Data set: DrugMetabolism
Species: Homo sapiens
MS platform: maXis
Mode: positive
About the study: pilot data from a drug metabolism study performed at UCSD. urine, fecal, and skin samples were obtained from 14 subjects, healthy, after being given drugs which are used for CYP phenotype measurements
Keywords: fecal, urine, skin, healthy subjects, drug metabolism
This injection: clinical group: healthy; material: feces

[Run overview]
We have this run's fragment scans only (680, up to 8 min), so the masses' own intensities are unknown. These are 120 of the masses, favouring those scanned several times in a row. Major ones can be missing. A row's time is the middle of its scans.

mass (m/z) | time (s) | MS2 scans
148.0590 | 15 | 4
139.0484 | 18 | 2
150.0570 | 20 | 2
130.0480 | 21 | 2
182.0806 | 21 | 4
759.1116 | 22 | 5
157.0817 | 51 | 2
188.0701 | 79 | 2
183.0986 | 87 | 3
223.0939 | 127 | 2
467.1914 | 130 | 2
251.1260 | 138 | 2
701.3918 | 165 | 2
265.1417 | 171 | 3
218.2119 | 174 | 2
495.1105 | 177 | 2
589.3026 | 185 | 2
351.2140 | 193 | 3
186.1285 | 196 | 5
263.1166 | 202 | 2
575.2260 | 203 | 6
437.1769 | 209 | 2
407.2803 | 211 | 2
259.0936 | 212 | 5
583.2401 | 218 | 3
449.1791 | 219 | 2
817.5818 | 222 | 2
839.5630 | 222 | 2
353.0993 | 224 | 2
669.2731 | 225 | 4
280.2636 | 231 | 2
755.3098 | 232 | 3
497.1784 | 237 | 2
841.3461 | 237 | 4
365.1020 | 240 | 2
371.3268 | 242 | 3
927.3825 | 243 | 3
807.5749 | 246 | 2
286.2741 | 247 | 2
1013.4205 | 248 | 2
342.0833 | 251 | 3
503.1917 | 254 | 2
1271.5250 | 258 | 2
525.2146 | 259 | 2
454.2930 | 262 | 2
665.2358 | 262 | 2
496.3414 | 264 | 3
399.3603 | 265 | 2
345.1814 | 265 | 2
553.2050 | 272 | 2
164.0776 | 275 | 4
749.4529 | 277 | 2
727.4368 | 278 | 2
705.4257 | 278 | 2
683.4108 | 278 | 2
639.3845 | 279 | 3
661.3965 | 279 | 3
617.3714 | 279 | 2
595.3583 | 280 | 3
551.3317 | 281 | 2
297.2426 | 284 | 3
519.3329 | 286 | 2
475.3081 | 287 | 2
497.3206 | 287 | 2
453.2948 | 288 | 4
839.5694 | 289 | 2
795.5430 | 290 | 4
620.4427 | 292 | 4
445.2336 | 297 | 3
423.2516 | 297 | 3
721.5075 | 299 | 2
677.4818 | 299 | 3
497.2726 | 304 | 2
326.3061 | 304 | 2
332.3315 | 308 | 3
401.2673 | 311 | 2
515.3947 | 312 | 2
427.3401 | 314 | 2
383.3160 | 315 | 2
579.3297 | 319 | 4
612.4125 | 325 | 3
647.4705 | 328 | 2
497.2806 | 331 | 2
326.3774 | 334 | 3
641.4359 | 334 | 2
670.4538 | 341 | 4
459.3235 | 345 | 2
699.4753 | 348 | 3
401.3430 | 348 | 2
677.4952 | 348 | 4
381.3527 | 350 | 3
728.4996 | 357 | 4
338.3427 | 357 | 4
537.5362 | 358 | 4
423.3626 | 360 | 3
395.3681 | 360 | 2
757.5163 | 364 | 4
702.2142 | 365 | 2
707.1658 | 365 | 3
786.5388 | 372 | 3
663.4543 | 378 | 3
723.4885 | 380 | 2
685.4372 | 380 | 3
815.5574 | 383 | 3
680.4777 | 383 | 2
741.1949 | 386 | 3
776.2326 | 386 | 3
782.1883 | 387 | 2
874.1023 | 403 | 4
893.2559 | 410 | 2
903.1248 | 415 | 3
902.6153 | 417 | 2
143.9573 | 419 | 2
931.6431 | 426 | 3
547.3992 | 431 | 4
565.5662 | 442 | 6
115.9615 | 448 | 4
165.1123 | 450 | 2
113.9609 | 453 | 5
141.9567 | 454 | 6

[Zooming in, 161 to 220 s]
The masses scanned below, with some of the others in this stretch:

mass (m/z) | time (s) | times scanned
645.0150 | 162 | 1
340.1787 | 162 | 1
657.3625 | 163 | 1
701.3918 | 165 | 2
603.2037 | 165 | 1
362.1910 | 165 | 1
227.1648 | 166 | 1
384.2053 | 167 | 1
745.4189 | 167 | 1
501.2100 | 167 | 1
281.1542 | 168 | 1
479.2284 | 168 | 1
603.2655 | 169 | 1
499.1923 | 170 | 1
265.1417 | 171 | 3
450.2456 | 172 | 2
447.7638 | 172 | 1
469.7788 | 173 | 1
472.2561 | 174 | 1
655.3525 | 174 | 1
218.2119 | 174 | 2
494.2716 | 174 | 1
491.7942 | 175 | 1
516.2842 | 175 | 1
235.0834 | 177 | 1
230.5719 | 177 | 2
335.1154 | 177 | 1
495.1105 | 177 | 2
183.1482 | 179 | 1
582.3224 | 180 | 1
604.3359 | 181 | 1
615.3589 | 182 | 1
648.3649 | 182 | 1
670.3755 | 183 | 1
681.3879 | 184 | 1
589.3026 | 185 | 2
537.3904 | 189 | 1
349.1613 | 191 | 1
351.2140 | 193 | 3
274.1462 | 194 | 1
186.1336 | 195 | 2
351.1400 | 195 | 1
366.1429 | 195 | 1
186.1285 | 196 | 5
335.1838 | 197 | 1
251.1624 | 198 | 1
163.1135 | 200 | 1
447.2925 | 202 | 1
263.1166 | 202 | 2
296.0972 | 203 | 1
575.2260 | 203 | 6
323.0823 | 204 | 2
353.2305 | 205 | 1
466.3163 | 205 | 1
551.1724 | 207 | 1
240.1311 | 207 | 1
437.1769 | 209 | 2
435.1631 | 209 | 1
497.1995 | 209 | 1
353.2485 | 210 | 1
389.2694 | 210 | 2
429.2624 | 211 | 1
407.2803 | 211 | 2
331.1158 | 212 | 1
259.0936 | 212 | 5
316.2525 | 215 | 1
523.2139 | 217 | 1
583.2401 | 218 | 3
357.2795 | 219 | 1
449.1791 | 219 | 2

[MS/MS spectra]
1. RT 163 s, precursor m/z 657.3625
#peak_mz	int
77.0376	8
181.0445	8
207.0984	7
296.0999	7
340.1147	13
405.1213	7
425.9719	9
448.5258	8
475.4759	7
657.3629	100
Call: Best ion formula, uncertain: C28H58NaO15+. Another ion of the same compound would help confirm this.

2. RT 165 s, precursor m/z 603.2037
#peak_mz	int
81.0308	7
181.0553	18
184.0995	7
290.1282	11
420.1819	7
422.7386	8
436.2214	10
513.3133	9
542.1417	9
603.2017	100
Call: Best ion formula, uncertain: C28H36NaO13+.
Peak formulas, by exact mass:
  81.0308 C3H6NaO+
  603.2017 C28H36NaO13+ precursor

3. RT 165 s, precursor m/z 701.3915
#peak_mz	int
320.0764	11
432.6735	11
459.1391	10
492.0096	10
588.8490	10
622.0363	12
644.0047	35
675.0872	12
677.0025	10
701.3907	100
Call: Best ion formula, uncertain: C30H62NaO16+. Another ion of the same compound would help confirm this.

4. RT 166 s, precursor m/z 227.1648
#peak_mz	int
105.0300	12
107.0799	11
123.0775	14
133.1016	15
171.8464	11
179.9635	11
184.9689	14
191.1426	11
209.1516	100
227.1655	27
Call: Ion C13H23O3+, likely [M+H]+ of C13H22O3; structure open.
Peak formulas, by exact mass:
  133.1016 C10H13+
  191.1426 C13H19O+ loss of 2 H2O
  209.1516 C13H21O2+ loss of H2O
  227.1655 C13H23O3+ precursor

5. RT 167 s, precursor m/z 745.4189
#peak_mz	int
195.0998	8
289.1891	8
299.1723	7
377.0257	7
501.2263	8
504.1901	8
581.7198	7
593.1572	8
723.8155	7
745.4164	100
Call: Best ion formula, uncertain: C32H66NaO17+. Another ion of the same compound would help confirm this.

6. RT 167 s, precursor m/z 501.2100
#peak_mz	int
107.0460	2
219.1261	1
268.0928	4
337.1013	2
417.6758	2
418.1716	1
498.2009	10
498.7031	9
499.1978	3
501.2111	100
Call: Composition C25H34NaO9+; not identified further. Another ion of the same compound would help confirm this.

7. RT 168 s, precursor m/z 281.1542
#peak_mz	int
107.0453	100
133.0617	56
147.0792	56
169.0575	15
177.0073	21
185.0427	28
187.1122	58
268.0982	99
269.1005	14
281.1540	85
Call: Best ion formula, uncertain: C19H21O2+. A better scan would help confirm this. Some main peaks are unassigned, so the spectrum may be mixed.

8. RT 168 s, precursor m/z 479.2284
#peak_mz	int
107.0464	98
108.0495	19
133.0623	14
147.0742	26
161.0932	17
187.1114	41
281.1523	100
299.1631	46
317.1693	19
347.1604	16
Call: Composition C25H35O9+; not identified further. A better scan would help confirm this. Some main peaks are unassigned, so the spectrum may be mixed.

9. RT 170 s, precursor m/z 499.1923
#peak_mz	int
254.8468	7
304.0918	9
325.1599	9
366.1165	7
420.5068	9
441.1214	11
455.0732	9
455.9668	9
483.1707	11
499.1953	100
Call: Best ion formula, uncertain: C25H32NaO9+. Another ion of the same compound would help confirm this.

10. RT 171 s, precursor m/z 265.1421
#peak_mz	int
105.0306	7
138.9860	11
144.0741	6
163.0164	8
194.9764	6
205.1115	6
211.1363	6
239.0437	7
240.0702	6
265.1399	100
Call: Composition C15H21O4+; not identified further. A better scan would help confirm this.

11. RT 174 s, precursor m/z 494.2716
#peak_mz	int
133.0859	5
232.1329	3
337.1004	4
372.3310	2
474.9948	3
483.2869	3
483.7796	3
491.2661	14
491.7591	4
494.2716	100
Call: Best ion formula, uncertain: C26H40NO8+. Another ion of the same compound would help confirm this.

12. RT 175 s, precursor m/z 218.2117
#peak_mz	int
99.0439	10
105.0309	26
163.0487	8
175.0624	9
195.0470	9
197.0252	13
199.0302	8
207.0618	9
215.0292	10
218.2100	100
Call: Best ion formula, uncertain: C12H28NO2+. A better scan would help confirm this.

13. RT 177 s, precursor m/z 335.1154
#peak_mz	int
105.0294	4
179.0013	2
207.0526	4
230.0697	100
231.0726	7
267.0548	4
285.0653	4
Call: Tentative formulas, best first: C15H19N4O3S+ 0.13.

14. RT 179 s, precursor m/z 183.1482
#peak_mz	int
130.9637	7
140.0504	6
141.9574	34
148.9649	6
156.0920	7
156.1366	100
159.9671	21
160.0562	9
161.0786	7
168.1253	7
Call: Ion C10H19N2O+, likely [M+H]+ of C10H18N2O; structure open.
Peak formulas, by exact mass:
  156.1366 C9H18NO+ loss of HCN

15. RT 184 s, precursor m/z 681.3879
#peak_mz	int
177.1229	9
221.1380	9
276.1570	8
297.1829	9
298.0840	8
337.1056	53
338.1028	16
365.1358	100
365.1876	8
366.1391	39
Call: No confident match or formula.

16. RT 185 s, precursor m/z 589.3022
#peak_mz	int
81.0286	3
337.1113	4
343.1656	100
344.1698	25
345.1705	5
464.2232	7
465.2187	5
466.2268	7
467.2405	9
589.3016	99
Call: Tentatively C=CC1=C(C)C(CC2=NC(=Cc3[nH]c(CC4NC(=O)C(C)=C4CC)c(C)c3CCC(=O)O)C(CCC(=O)O)=C2C)NC1=O (C33H40N4O6, [M+H]+). Class: Tetrapyrroles and derivatives.
Peak formulas, by exact mass:
  337.1113 C14H17N4O6+
  464.2232 C31H30NO3+
  465.2187 C30H29N2O3+
  466.2268 C26H32N3O5+
  589.3016 C33H41N4O6+ precursor
Chance of each structure for C33H40N4O6 [M+H]+:
  C=CC1=C(C)C(CC2=NC(=Cc3[nH]c(CC4NC(=O)C(C)=C4CC)c(C)c3CCC(=O)O)C(CCC(=O)O)=C2C)NC1=O: 0.55
  other: 0.45

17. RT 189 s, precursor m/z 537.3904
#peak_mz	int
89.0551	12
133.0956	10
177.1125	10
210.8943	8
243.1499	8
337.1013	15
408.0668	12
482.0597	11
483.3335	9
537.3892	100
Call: Composition C30H53N2O6+; not identified further. A better scan would help confirm this.

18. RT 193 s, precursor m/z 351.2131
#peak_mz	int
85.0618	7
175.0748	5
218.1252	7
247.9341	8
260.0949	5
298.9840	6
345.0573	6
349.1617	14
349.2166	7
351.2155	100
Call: Best ion formula, uncertain: C18H32NaO5+. A better scan would help confirm this.

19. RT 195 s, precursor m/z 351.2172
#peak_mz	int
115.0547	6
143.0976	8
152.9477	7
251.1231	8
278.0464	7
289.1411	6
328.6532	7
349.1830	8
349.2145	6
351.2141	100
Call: Best ion formula, uncertain: C18H32NaO5+. A better scan would help confirm this.

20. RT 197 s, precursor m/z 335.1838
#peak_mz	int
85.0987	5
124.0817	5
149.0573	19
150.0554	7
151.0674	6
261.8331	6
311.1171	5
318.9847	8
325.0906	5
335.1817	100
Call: Best ion formula, uncertain: C17H28NaO5+. Another ion of the same compound would help confirm this.

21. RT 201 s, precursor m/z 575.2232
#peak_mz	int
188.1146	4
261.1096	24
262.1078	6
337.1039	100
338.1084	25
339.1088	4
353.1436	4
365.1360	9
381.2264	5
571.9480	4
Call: Best ion formula, uncertain: C31H36NaO9+.

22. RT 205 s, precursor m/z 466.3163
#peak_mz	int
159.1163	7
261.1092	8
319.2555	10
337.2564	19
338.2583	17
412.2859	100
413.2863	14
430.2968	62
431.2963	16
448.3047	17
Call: Ion C26H44NO6+, likely [M+H]+ of C26H43NO6; structure open. Class: Steroids and steroid derivatives.
Peak formulas, by exact mass:
  159.1163 C12H15+
  337.2564 C17H37O6+
  412.2859 C26H38NO3+ loss of 3 H2O
  430.2968 C26H40NO4+ loss of 2 H2O
  448.3047 C26H42NO5+ loss of H2O

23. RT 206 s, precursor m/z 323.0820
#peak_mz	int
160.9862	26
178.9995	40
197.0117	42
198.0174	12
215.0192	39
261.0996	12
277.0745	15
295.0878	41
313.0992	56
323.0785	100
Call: Neutral losses: CO to 295.0878, CH2O2 to 277.0745.

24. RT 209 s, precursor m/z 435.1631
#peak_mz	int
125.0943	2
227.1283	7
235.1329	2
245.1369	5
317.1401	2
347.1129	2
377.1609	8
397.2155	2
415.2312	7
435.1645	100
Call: Best ion formula, uncertain: C20H28NaO9+. A better scan would help confirm this.
Peak formulas, by exact mass:
  227.1283 C12H19O4+
  235.1329 C14H19O3+
  317.1401 C18H21O5+
  347.1129 C18H19O7+
  377.1609 C20H25O7+
  435.1645 C20H28NaO9+ precursor

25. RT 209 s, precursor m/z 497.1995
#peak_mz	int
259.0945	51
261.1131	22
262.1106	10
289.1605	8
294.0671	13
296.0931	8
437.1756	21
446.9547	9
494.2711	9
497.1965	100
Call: Best ion formula, uncertain: C22H34NaO11+. A better scan would help confirm this.

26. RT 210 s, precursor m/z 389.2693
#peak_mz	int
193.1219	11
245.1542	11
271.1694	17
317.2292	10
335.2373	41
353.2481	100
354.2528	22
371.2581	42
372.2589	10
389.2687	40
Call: Tentatively 7-Ketodeoxycholic acid, CC(CCC(=O)O)C1CCC2C3C(=O)CC4CC(O)CCC4(C)C3CC(O)C12C (C24H38O5, [M+H-H2O]+). Class: Steroids and steroid derivatives.
Peak formulas, by exact mass:
  193.1219 C12H17O2+
  245.1542 C16H21O2+
  271.1694 C18H23O2+
  335.2373 C24H31O+ loss of 3 H2O
  353.2481 C24H33O2+ loss of 2 H2O
  371.2581 C24H35O3+ loss of H2O
  389.2687 C24H37O4+ precursor
Chance of each structure:
  7-Ketodeoxycholic acid, CC(CCC(=O)O)C1CCC2C3C(=O)CC4CC(O)CCC4(C)C3CC(O)C12C as [M+H-H2O]+: 0.69
  CC(CCC(=O)O)C1CCC2C3=CCC4CC(O)CCC4(C)C3=CC(O)C21C as [M+H]+: 0.04
  other: 0.27

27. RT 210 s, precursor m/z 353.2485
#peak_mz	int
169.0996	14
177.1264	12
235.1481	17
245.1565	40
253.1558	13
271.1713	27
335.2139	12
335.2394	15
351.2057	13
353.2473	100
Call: Composition C24H33O2+; not identified further. A better scan would help confirm this.

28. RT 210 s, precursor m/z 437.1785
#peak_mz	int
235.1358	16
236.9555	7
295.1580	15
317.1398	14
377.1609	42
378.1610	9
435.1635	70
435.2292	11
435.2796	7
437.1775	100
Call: Best ion formula, uncertain: C20H30NaO9+. A better scan would help confirm this.

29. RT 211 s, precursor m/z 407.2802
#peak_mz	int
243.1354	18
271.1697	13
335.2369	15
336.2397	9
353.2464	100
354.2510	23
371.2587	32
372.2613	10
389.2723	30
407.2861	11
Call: Comes out with scan 26, and together they fit one molecule, C24H38O5, as [M+H-H2O]+ there and [M+H]+ here. From this scan alone: Tentatively 3-alpha-7-beta-12-keto, CC(CCC(=O)O)C1CCC2C3C(O)CC4CC(O)CCC4(C)C3CC(=O)C12C (C24H38O5, [M+H]+). Class: Steroids and steroid derivatives.
Peak formulas, by exact mass:
  335.2369 C24H31O+
  353.2464 C24H33O2+ loss of 3 H2O
  371.2587 C24H35O3+ loss of 2 H2O
Chance of each structure for C24H38O5 [M+H]+:
  3-alpha-7-beta-12-keto, CC(CCC(=O)O)C1CCC2C3C(O)CC4CC(O)CCC4(C)C3CC(=O)C12C: 0.59
  3alpha,12beta-Dihydroxy-11-oxo-5beta-cholan-24-oic Acid, CC(CCC(=O)O)C1CCC2C3CCC4CC(O)CCC4(C)C3C(=O)C(O)C12C: 0.04
  3alpha,9alpha-Dihydroxy-11-oxo-5beta-cholan-24-oic Acid, CC(CCC(=O)O)C1CCC2C3CCC4CC(O)CCC4(C)C3(O)C(=O)CC12C: 0.03
  CC(CCC(=O)O)C1CCC2C3C(O)C(=O)C4CC(O)CCC4(C)C3CCC12C: 0.03
  other: 0.31

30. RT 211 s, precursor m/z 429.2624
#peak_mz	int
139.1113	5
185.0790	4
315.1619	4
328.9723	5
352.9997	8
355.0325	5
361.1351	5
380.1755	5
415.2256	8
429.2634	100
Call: Composition C24H38NaO5+; not identified further. Another ion of the same compound would help confirm this.

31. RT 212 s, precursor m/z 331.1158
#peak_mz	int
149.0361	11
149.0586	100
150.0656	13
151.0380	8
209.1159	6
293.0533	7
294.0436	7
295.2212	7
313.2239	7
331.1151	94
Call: Ion C18H19O6+, likely [M+H]+ of C18H18O6; structure open. Class: Benzene and substituted derivatives. A better scan would help confirm this.
Peak formulas, by exact mass:
  149.0586 C9H9O2+
  151.0380 C8H7O3+
  331.1151 C18H19O6+ precursor
Chance of each structure for C18H18O6 [M+H]+:
  O=C(OCCOCCOC(=O)c1ccc(O)cc1)c1ccccc1 (in silico): 0.15
  O=C(OCCOCCOC(=O)c1ccccc1O)c1ccccc1 (in silico): 0.06
  other: 0.79

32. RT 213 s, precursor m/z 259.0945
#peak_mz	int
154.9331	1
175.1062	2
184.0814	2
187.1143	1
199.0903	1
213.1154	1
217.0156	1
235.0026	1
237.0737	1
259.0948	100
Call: Best ion formula, uncertain: C13H16NaO4+. A better scan would help confirm this.

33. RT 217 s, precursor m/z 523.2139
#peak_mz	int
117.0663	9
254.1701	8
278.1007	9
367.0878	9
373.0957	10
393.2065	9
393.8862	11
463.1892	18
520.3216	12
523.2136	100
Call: Best ion formula, uncertain: C24H36NaO11+. A better scan would help confirm this.

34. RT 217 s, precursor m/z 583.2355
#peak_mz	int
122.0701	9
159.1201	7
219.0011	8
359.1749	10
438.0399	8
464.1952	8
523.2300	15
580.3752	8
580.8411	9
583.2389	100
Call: Best ion formula, uncertain: C26H40NaO13+. A better scan would help confirm this.

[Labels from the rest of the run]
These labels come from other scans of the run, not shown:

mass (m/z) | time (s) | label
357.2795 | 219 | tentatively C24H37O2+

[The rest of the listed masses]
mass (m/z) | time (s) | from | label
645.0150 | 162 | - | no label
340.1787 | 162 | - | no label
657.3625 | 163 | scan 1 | tentatively C28H58NaO15+
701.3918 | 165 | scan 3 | tentatively C30H62NaO16+
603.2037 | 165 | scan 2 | tentatively C28H36NaO13+
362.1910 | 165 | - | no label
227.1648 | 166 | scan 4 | probably C13H22O3 [M+H]+
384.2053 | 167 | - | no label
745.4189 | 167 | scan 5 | tentatively C32H66NaO17+
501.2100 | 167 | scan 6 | probably C25H34NaO9+
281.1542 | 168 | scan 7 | tentatively C19H21O2+ (the spectrum may be mixed)
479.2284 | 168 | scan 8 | probably C25H35O9+ (the spectrum may be mixed)
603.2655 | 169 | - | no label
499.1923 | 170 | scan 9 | tentatively C25H32NaO9+
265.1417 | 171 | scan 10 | probably C15H21O4+
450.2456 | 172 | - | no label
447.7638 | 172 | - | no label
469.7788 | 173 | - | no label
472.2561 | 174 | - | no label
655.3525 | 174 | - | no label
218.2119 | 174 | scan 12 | tentatively C12H28NO2+
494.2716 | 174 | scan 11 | tentatively C26H40NO8+
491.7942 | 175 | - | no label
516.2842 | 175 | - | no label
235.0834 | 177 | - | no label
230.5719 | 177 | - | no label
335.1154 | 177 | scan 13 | no label
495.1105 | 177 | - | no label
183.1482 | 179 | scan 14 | probably C10H18N2O [M+H]+
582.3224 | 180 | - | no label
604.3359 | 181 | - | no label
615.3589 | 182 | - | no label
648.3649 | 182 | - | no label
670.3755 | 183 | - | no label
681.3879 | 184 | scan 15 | no label
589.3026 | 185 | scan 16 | tentatively C=CC1=C(C)C(CC2=NC(=Cc3[nH]c(CC4NC(=O)C(C)=C4CC)c(C)c3CCC(=O)O)C(CCC(=O)O)=C2C)NC1=O, C33H40N4O6 [M+H]+
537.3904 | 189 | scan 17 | probably C30H53N2O6+
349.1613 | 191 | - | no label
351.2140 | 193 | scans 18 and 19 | tentatively C18H32NaO5+
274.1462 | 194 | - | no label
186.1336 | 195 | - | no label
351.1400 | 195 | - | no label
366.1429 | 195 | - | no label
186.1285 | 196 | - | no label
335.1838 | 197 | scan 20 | tentatively C17H28NaO5+
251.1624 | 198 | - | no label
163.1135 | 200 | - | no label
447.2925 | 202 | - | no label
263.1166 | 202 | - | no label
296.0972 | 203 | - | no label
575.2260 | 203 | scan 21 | tentatively C31H36NaO9+
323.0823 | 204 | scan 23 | no label
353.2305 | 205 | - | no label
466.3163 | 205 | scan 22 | probably C26H43NO6 [M+H]+
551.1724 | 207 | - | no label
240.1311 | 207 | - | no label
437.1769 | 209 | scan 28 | tentatively C20H30NaO9+
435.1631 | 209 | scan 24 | tentatively C20H28NaO9+
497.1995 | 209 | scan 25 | tentatively C22H34NaO11+
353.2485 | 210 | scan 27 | probably C24H33O2+
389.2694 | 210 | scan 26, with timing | tentatively 7-Ketodeoxycholic acid, C24H38O5 [M+H-H2O]+, though it may just be [M+H-H2O]+ of the molecule that gives 407.2803 (tentatively 3-alpha-7-beta-12-keto)
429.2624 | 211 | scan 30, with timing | probably [M+Na]+ of the molecule that gives 407.2803 (tentatively 3-alpha-7-beta-12-keto)
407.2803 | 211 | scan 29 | tentatively 3-alpha-7-beta-12-keto, C24H38O5 [M+H]+
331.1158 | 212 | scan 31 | probably C18H18O6 [M+H]+
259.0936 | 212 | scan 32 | tentatively C13H16NaO4+
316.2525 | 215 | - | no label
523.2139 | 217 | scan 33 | tentatively C24H36NaO11+
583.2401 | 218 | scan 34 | tentatively C26H40NaO13+
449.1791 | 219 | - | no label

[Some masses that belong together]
- At 211 s, 2 masses probably come from one molecule, tentatively 3-alpha-7-beta-12-keto (C24H38O5): 407.2803 [M+H]+ and 429.2624 [M+Na]+.